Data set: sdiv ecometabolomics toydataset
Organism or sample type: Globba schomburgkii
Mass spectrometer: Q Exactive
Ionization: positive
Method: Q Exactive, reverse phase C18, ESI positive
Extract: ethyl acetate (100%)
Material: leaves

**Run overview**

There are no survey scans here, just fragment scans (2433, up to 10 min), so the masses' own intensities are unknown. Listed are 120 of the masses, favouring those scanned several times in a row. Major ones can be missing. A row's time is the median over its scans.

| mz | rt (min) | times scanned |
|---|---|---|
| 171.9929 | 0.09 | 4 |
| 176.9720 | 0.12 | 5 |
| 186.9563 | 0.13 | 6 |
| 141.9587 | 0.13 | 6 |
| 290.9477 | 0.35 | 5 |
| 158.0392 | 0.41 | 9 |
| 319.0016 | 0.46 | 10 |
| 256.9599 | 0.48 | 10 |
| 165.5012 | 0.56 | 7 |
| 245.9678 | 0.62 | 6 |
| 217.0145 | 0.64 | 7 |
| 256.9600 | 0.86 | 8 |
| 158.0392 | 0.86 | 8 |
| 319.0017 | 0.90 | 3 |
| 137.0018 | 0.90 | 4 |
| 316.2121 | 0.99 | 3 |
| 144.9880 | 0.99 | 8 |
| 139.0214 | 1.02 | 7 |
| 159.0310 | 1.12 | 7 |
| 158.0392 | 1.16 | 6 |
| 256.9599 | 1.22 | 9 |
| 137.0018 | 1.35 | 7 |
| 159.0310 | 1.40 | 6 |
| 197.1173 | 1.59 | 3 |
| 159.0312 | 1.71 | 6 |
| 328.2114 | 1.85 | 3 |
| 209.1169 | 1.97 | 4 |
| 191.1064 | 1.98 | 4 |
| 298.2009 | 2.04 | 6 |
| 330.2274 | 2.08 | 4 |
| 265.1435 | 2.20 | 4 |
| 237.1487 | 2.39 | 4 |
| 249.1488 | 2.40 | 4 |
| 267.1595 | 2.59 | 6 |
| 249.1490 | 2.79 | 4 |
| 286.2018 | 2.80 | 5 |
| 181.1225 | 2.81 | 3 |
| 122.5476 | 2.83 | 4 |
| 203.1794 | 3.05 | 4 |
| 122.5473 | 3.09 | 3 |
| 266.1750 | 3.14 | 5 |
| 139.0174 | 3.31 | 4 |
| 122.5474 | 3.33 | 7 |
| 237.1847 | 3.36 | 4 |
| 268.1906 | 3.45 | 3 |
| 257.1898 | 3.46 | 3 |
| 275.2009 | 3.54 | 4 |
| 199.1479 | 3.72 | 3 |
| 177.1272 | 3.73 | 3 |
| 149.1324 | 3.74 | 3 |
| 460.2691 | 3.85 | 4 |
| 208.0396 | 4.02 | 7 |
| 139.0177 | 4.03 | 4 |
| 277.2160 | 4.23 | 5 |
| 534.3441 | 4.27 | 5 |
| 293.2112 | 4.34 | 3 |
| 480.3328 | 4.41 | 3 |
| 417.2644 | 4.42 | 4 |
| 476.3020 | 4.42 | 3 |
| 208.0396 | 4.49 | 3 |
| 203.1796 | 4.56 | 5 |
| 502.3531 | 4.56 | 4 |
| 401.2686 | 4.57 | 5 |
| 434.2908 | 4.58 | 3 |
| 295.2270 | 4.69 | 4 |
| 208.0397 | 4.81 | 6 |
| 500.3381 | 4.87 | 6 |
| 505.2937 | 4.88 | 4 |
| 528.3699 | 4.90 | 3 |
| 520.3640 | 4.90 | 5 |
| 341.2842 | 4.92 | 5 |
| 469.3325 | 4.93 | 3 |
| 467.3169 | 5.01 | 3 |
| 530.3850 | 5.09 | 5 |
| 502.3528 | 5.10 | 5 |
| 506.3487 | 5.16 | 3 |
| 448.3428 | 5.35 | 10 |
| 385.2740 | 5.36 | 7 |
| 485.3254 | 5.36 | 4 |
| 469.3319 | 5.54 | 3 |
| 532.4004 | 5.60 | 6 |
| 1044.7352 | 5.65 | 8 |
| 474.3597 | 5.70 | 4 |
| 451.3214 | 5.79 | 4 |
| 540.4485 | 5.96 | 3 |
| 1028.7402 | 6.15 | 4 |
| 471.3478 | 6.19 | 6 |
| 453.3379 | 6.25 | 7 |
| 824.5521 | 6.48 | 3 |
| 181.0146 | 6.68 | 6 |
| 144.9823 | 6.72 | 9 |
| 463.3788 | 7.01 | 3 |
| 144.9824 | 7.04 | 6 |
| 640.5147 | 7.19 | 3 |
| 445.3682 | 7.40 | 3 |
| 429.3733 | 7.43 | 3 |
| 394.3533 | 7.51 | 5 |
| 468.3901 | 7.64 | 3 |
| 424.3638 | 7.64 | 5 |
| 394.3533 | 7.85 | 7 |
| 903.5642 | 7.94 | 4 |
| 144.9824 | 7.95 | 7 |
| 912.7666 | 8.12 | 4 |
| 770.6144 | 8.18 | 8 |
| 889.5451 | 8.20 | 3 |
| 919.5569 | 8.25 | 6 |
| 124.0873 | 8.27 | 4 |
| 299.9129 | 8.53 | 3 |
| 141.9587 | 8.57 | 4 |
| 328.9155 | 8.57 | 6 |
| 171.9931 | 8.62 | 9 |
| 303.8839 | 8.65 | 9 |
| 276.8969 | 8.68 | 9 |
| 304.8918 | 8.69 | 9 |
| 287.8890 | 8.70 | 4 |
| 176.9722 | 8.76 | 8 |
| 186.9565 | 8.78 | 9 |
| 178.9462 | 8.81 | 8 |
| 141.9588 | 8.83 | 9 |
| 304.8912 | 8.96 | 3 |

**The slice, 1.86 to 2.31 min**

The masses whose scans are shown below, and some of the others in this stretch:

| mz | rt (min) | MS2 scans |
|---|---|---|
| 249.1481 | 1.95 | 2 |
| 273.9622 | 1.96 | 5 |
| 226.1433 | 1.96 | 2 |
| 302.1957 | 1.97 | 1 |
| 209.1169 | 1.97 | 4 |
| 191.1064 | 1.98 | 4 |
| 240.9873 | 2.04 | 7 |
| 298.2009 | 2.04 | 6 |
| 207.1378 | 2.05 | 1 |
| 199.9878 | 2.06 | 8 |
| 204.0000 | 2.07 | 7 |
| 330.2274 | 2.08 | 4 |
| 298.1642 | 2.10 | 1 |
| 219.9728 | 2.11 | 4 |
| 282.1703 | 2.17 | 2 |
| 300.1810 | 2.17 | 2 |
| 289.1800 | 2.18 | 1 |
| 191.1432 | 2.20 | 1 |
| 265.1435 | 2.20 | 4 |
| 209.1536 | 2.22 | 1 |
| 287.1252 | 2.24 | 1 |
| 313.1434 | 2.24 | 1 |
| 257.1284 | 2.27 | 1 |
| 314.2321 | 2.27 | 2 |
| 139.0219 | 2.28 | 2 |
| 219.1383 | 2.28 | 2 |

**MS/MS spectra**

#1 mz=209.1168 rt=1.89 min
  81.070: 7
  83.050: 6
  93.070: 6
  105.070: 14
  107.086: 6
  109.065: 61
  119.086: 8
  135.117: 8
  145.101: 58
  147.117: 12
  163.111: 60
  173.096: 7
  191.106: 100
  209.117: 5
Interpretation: Ion formula C12H17O3+; adduct and structure open.
Peak formulas, by exact mass:
  209.117 C12H17O3+ precursor
  191.106 C12H15O2+ (loss of H2O)
  173.096 C12H13O+ (loss of 2 H2O)
  163.111 C11H15O+ (loss of CH2O2)
  147.117 C11H15+ (loss of CH2O3)
  145.101 C11H13+ (loss of CH2O2 + H2O)
  135.117 C10H15+ (loss of C2H2O3)
  119.086 C9H11+ (loss of C3H6O3)
  109.065 C7H9O+
  107.086 C8H11+
  105.070 C8H9+
  93.070 C7H9+
  83.050 C5H7O+
  81.070 C6H9+

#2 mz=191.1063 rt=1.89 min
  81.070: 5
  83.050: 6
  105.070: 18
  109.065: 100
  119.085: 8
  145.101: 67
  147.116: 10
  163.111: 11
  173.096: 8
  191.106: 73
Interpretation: Ion formula C12H15O2+; adduct and structure open.
Peak formulas, by exact mass:
  191.106 C12H15O2+ precursor
  173.096 C12H13O+ (loss of H2O)
  163.111 C11H15O+ (loss of CO)
  147.116 C11H15+ (loss of CO2)
  145.101 C11H13+ (loss of CH2O2)
  119.085 C9H11+ (loss of C3H4O2)
  109.065 C7H9O+ (loss of C5H6O)
  105.070 C8H9+ (loss of C4H6O2)
  83.050 C5H7O+
  81.070 C6H9+

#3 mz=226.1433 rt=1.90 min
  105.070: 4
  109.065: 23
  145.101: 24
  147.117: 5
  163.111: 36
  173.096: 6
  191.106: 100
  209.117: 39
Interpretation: C12H20NO3+; most likely C12H16O3 as [M+NH4]+. No structure assigned.
Peak formulas, by exact mass:
  209.117 C12H17O3+ (loss of NH3)
  191.106 C12H15O2+ (loss of H2O + NH3)
  173.096 C12H13O+ (loss of 2 H2O + NH3)
  163.111 C11H15O+ (loss of CH5NO2)
  147.117 C11H15+ (loss of CH5NO3)
  145.101 C11H13+
  109.065 C7H9O+
  105.070 C8H9+
Ranked candidates for C12H16O3 [M+NH4]+:
  Coronafacic acid, CCC1C=C(C(=O)O)C2CCC(=O)C2C1: 10%
  other: 90%

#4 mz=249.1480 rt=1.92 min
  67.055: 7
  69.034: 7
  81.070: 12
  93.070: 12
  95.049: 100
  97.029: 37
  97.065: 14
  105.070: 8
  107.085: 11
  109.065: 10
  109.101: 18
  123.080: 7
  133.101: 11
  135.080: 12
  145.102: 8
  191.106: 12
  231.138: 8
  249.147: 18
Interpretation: Ion formula C15H21O3+; adduct and structure open.
Peak formulas, by exact mass:
  249.147 C15H21O3+ precursor
  231.138 C15H19O2+ (loss of H2O)
  191.106 C12H15O2+ (loss of C3H6O)
  145.102 C11H13+
  135.080 C9H11O+
  133.101 C10H13+
  123.080 C8H11O+
  109.101 C8H13+
  109.065 C7H9O+
  107.085 C8H11+
  105.070 C8H9+
  97.065 C6H9O+
  97.029 C5H5O2+
  95.049 C6H7O+
  93.070 C7H9+
  81.070 C6H9+
  69.034 C4H5O+
  67.055 C5H7+

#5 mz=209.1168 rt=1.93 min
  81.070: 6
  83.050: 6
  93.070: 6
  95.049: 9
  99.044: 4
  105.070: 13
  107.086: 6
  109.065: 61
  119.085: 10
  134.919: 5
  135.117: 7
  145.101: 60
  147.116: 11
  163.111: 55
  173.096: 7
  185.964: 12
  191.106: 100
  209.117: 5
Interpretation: Elutes with scan 3, and together they fit one molecule, C12H16O3, as [M+NH4]+ there and [M+H]+ here. That would make the ion C12H17O3+.
Peak formulas, by exact mass:
  209.117 C12H17O3+ precursor
  191.106 C12H15O2+ (loss of H2O)
  173.096 C12H13O+ (loss of 2 H2O)
  163.111 C11H15O+ (loss of CH2O2)
  147.116 C11H15+ (loss of CH2O3)
  145.101 C11H13+ (loss of CH2O2 + H2O)
  135.117 C10H15+ (loss of C2H2O3)
  119.085 C9H11+ (loss of C3H6O3)
  109.065 C7H9O+
  107.086 C8H11+
  105.070 C8H9+
  99.044 C5H7O2+
  95.049 C6H7O+
  93.070 C7H9+
  83.050 C5H7O+
  81.070 C6H9+

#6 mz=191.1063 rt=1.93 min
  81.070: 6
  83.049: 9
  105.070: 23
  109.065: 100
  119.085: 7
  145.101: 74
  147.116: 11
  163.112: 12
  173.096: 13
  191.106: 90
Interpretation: Appears at about the same time as scan 3, and the two masses fit one molecule, C12H16O3, as [M+NH4]+ there and [M+H-H2O]+ here. So this ion is probably C12H15O2+.
Peak formulas, by exact mass:
  191.106 C12H15O2+ precursor
  173.096 C12H13O+ (loss of H2O)
  163.112 C11H15O+ (loss of CO)
  145.101 C11H13+ (loss of CH2O2)
  119.085 C9H11+ (loss of C3H4O2)
  109.065 C7H9O+ (loss of C5H6O)
  105.070 C8H9+ (loss of C4H6O2)
  83.049 C5H7O+
  81.070 C6H9+

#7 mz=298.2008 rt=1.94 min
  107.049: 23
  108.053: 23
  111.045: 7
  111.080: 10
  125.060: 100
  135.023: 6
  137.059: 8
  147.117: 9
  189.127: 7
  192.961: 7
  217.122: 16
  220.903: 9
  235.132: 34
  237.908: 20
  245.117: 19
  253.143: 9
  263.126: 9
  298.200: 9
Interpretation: Best ion formula, uncertain: C16H28NO4+.
Peak formulas, by exact mass:
  298.200 C16H28NO4+ precursor
  253.143 C14H21O4+ (loss of C2H7N)
  235.132 C14H19O3+
  217.122 C14H17O2+
  189.127 C13H17O+
  147.117 C11H15+
  137.059 C8H9O2+
  125.060 C7H9O2+
  111.080 C7H11O+
  111.045 C6H7O2+
  107.049 C7H7O+

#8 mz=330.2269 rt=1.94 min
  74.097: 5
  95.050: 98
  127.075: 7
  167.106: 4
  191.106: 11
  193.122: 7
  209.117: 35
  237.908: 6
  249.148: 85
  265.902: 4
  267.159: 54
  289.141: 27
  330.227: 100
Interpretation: Tentatively Arteether, CCOC1OC2OC3(C)CCC4C(C)CCC(C1C)C24OO3 (C17H28O5, [M+NH4]+).
Peak formulas, by exact mass:
  330.227 C17H32NO5+ precursor
  267.159 C15H23O4+
  249.148 C15H21O3+
  167.106 C10H15O2+
  127.075 C7H11O2+
  95.050 C6H7O+
Ranked candidates for C17H28O5 [M+NH4]+:
  Arteether, CCOC1OC2OC3(C)CCC4C(C)CCC(C1C)C24OO3: 51%
  other: 49%

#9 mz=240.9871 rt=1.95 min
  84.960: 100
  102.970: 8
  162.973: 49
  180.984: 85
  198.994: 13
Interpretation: Likely inorganic or metal-containing ion.

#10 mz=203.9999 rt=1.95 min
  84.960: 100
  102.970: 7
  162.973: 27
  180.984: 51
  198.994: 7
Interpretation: Likely inorganic or metal-containing ion.

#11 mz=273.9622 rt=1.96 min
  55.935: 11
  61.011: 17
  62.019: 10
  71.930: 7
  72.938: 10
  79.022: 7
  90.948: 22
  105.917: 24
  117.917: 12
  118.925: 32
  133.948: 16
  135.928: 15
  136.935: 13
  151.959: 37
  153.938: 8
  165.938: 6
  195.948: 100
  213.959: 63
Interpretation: Likely inorganic or metal-containing ion.

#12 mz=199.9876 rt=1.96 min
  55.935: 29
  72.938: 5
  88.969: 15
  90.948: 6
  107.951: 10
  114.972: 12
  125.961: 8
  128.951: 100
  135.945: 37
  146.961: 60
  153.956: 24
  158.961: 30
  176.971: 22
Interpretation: Likely inorganic or metal-containing ion.

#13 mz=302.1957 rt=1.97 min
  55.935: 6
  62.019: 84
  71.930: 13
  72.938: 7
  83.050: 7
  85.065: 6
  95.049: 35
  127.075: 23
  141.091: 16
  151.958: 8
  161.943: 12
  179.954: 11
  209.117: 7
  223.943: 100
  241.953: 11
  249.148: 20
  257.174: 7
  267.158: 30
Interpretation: Ion formula C15H28NO5+; adduct and structure open. This scan alone may not settle the call. Some main peaks are unassigned, so the spectrum may be mixed.

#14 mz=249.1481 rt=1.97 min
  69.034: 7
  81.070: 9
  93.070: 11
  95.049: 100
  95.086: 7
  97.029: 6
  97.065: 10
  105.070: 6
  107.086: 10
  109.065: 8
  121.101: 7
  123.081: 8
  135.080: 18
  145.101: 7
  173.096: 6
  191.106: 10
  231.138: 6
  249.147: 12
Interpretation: Ion formula C15H21O3+; adduct and structure open.
Peak formulas, by exact mass:
  249.147 C15H21O3+ precursor
  231.138 C15H19O2+ (loss of H2O)
  191.106 C12H15O2+ (loss of C3H6O)
  173.096 C12H13O+ (loss of C3H8O2)
  145.101 C11H13+
  135.080 C9H11O+
  123.081 C8H11O+
  121.101 C9H13+
  109.065 C7H9O+
  107.086 C8H11+
  105.070 C8H9+
  97.065 C6H9O+
  97.029 C5H5O2+
  95.086 C7H11+
  95.049 C6H7O+
  93.070 C7H9+
  81.070 C6H9+
  69.034 C4H5O+

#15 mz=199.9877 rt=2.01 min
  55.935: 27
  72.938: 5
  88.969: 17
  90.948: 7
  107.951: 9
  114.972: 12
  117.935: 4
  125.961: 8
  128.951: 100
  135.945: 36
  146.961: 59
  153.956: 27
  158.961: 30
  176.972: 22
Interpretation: Likely inorganic or metal-containing ion.

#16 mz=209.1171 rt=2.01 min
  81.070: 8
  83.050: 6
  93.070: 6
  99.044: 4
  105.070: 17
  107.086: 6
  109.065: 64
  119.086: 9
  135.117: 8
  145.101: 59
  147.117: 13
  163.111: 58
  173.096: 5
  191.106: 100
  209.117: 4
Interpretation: Appears at about the same time as scan 3, and together they fit one molecule, C12H16O3, as [M+NH4]+ there and [M+H]+ here. That would make the ion C12H17O3+.
Peak formulas, by exact mass:
  209.117 C12H17O3+ precursor
  191.106 C12H15O2+ (loss of H2O)
  173.096 C12H13O+ (loss of 2 H2O)
  163.111 C11H15O+ (loss of CH2O2)
  147.117 C11H15+ (loss of CH2O3)
  145.101 C11H13+ (loss of CH2O2 + H2O)
  135.117 C10H15+ (loss of C2H2O3)
  119.086 C9H11+ (loss of C3H6O3)
  109.065 C7H9O+
  107.086 C8H11+
  105.070 C8H9+
  99.044 C5H7O2+
  93.070 C7H9+
  83.050 C5H7O+
  81.070 C6H9+

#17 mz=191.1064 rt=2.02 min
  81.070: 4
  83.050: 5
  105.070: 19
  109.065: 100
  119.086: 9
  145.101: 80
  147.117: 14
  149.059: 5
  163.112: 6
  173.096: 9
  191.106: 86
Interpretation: Elutes with scan 3, and the two masses fit one molecule, C12H16O3, as [M+NH4]+ there and [M+H-H2O]+ here. That would make the ion C12H15O2+.
Peak formulas, by exact mass:
  191.106 C12H15O2+ precursor
  173.096 C12H13O+ (loss of H2O)
  163.112 C11H15O+ (loss of CO)
  149.059 C9H9O2+ (loss of C3H6)
  147.117 C11H15+ (loss of CO2)
  145.101 C11H13+ (loss of CH2O2)
  119.086 C9H11+ (loss of C3H4O2)
  109.065 C7H9O+ (loss of C5H6O)
  105.070 C8H9+ (loss of C4H6O2)
  83.050 C5H7O+
  81.070 C6H9+

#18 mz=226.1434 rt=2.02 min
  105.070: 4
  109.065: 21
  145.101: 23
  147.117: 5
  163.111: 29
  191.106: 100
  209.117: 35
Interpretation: Ion formula C12H20NO3+; adduct and structure open.
Peak formulas, by exact mass:
  209.117 C12H17O3+ (loss of NH3)
  191.106 C12H15O2+ (loss of H2O + NH3)
  163.111 C11H15O+ (loss of CH5NO2)
  147.117 C11H15+ (loss of CH5NO3)
  145.101 C11H13+
  109.065 C7H9O+
  105.070 C8H9+

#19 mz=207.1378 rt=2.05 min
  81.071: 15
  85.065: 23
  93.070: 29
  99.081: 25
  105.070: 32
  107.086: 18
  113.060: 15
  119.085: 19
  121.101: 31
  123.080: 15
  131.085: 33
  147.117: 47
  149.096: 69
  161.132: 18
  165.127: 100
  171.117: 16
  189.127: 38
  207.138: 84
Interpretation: C13H19O2+; most likely C13H18O2 as [M+H]+. No structure assigned.
Peak formulas, by exact mass:
  207.138 C13H19O2+ precursor
  189.127 C13H17O+ (loss of H2O)
  171.117 C13H15+ (loss of 2 H2O)
  165.127 C11H17O+ (loss of C2H2O)
  161.132 C12H17+ (loss of CH2O2)
  149.096 C10H13O+ (loss of C3H6O)
  147.117 C11H15+ (loss of C2H4O2)
  131.085 C10H11+ (loss of C3H8O2)
  123.080 C8H11O+ (loss of C5H8O)
  121.101 C9H13+ (loss of C4H6O2)
  119.085 C9H11+ (loss of C4H8O2)
  113.060 C6H9O2+ (loss of C7H10)
  107.086 C8H11+
  105.070 C8H9+
  99.081 C6H11O+
  93.070 C7H9+
  85.065 C5H9O+
  81.071 C6H9+
Ranked candidates for C13H18O2 [M+H]+:
  4-Oxo-b-ionone, CC(=O)C=CC1=C(C)C(=O)CCC1(C)C: 7%
  CC1=CCC2(O1)C(C)=CC(=O)CC2(C)C: 6%
  3,5,5-trimethyl-4-[(E)-3-oxobut-1-enyl]cyclohex-3-en-1-one, CC(=O)C=CC1=C(C)CC(=O)CC1(C)C: 5%
  other: 82%

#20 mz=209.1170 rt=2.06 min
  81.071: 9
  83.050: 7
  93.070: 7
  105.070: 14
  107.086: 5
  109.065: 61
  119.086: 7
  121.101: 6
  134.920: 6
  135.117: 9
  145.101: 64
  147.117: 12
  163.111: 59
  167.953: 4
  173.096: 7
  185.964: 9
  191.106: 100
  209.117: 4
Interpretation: Comes out with scan 3, and the two masses fit one molecule, C12H16O3, as [M+NH4]+ there and [M+H]+ here. The ion is then C12H17O3+.
Peak formulas, by exact mass:
  209.117 C12H17O3+ precursor
  191.106 C12H15O2+ (loss of H2O)
  173.096 C12H13O+ (loss of 2 H2O)
  163.111 C11H15O+ (loss of CH2O2)
  147.117 C11H15+ (loss of CH2O3)
  145.101 C11H13+ (loss of CH2O2 + H2O)
  135.117 C10H15+ (loss of C2H2O3)
  121.101 C9H13+ (loss of C3H4O3)
  119.086 C9H11+ (loss of C3H6O3)
  109.065 C7H9O+
  107.086 C8H11+
  105.070 C8H9+
  93.070 C7H9+
  83.050 C5H7O+
  81.071 C6H9+

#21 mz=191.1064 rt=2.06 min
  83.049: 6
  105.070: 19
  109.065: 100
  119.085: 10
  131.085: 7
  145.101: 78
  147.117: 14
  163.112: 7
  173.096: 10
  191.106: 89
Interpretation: Elutes with scan 3, and together they fit one molecule, C12H16O3, as [M+NH4]+ there and [M+H-H2O]+ here. So this ion is probably C12H15O2+.
Peak formulas, by exact mass:
  191.106 C12H15O2+ precursor
  173.096 C12H13O+ (loss of H2O)
  163.112 C11H15O+ (loss of CO)
  147.117 C11H15+ (loss of CO2)
  145.101 C11H13+ (loss of CH2O2)
  131.085 C10H11+ (loss of C2H4O2)
  119.085 C9H11+ (loss of C3H4O2)
  109.065 C7H9O+ (loss of C5H6O)
  105.070 C8H9+ (loss of C4H6O2)
  83.049 C5H7O+

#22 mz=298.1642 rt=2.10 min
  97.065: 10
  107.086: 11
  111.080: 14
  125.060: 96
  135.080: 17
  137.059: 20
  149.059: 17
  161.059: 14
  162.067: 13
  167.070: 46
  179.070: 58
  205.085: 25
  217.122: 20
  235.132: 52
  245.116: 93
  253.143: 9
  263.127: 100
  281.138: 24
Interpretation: Ion formula C15H24NO5+; adduct and structure open.
Peak formulas, by exact mass:
  281.138 C15H21O5+ (loss of NH3)
  263.127 C15H19O4+ (loss of H2O + NH3)
  253.143 C14H21O4+ (loss of CH3NO)
  245.116 C15H17O3+ (loss of 2 H2O + NH3)
  235.132 C14H19O3+ (loss of CH5NO2)
  217.122 C14H17O2+
  205.085 C12H13O3+
  179.070 C10H11O3+
  167.070 C9H11O3+
  162.067 C10H10O2+•
  161.059 C10H9O2+
  149.059 C9H9O2+
  137.059 C8H9O2+
  135.080 C9H11O+
  125.060 C7H9O2+
  111.080 C7H11O+
  107.086 C8H11+
  97.065 C6H9O+

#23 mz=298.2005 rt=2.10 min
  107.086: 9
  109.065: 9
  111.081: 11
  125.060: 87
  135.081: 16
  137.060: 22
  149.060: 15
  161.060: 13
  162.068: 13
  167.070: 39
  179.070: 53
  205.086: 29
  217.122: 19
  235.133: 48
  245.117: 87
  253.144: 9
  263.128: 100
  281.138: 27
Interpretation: C16H28NO4+; most likely C16H24O4 as [M+NH4]+. No structure assigned. Some main peaks are unassigned, so the spectrum may be mixed.

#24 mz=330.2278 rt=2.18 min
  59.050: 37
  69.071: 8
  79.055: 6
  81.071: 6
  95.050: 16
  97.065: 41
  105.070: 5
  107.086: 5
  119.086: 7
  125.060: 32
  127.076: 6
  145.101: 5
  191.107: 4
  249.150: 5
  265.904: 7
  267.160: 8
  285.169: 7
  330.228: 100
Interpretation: Ion formula C17H32NO5+; adduct and structure open.
Peak formulas, by exact mass:
  330.228 C17H32NO5+ precursor
  285.169 C15H25O5+ (loss of C2H7N)
  267.160 C15H23O4+
  249.150 C15H21O3+
  145.101 C11H13+
  127.076 C7H11O2+
  125.060 C7H9O2+
  119.086 C9H11+
  107.086 C8H11+
  105.070 C8H9+
  97.065 C6H9O+
  95.050 C6H7O+
  81.071 C6H9+
  79.055 C6H7+
  69.071 C5H9+
  59.050 C3H7O+

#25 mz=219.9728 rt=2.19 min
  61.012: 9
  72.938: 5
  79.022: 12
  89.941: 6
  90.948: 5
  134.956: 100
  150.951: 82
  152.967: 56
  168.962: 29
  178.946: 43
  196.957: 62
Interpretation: Likely inorganic or metal-containing ion.

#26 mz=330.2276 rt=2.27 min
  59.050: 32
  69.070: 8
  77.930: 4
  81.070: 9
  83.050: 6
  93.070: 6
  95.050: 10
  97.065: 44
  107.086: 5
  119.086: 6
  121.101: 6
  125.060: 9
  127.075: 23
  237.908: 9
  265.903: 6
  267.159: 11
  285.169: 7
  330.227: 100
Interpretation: Ion formula C17H32NO5+; adduct and structure open.
Peak formulas, by exact mass:
  330.227 C17H32NO5+ precursor
  285.169 C15H25O5+ (loss of C2H7N)
  267.159 C15H23O4+
  127.075 C7H11O2+
  125.060 C7H9O2+
  121.101 C9H13+
  119.086 C9H11+
  107.086 C8H11+
  97.065 C6H9O+
  95.050 C6H7O+
  93.070 C7H9+
  83.050 C5H7O+
  81.070 C6H9+
  69.070 C5H9+
  59.050 C3H7O+

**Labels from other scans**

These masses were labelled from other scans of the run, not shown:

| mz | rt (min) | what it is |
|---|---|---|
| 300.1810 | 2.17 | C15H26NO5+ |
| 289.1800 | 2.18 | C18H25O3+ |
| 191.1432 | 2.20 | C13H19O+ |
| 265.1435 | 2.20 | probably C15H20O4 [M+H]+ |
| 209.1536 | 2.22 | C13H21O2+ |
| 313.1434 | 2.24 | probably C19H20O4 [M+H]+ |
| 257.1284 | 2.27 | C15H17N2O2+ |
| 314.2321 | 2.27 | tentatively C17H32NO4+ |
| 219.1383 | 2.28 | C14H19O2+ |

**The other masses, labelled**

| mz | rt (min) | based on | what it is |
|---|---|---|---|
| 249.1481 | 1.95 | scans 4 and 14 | C15H21O3+ |
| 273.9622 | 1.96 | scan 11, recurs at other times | probably an inorganic or metal-containing ion (perhaps background, or a peak's tail) |
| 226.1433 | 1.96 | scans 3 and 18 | probably C12H16O3 [M+NH4]+ |
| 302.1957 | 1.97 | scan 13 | probably C15H28NO5+ (the spectrum may be mixed) |
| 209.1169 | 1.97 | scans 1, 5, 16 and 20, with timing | probably [M+H]+ of the molecule that gives 226.1433 (C12H16O3) |
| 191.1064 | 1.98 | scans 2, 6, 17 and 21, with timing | probably [M+H-H2O]+ of the molecule that gives 226.1433 (C12H16O3) |
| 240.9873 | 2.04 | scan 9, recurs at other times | probably an inorganic or metal-containing ion (perhaps background, or a peak's tail) |
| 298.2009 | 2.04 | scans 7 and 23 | probably C16H24O4 [M+NH4]+ (the spectrum may be mixed) |
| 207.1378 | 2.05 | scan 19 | probably C13H18O2 [M+H]+ |
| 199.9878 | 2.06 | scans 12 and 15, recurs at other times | probably an inorganic or metal-containing ion (perhaps background, or a peak's tail) |
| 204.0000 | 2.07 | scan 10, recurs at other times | probably an inorganic or metal-containing ion (perhaps background, or a peak's tail) |
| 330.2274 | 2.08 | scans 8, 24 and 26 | tentatively Arteether, C17H28O5 [M+NH4]+ |
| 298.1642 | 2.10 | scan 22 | C15H24NO5+ |
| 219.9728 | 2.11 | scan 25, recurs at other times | probably an inorganic or metal-containing ion (perhaps background, or a peak's tail) |
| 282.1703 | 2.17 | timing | probably [M+NH4]+ of the molecule that gives 265.1435 (C15H20O4) |
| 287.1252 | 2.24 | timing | probably [M+Na]+ of the molecule that gives 265.1435 (C15H20O4) |
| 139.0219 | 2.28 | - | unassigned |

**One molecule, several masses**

- At 1.96 min, 3 masses probably come from one molecule, C12H16O3: 226.1433 [M+NH4]+, 209.1169 [M+H]+ and 191.1064 [M+H-H2O]+.
- At 2.20 min, 3 masses probably come from one molecule, C15H20O4: 265.1435 [M+H]+, 287.1252 [M+Na]+ and 282.1703 [M+NH4]+.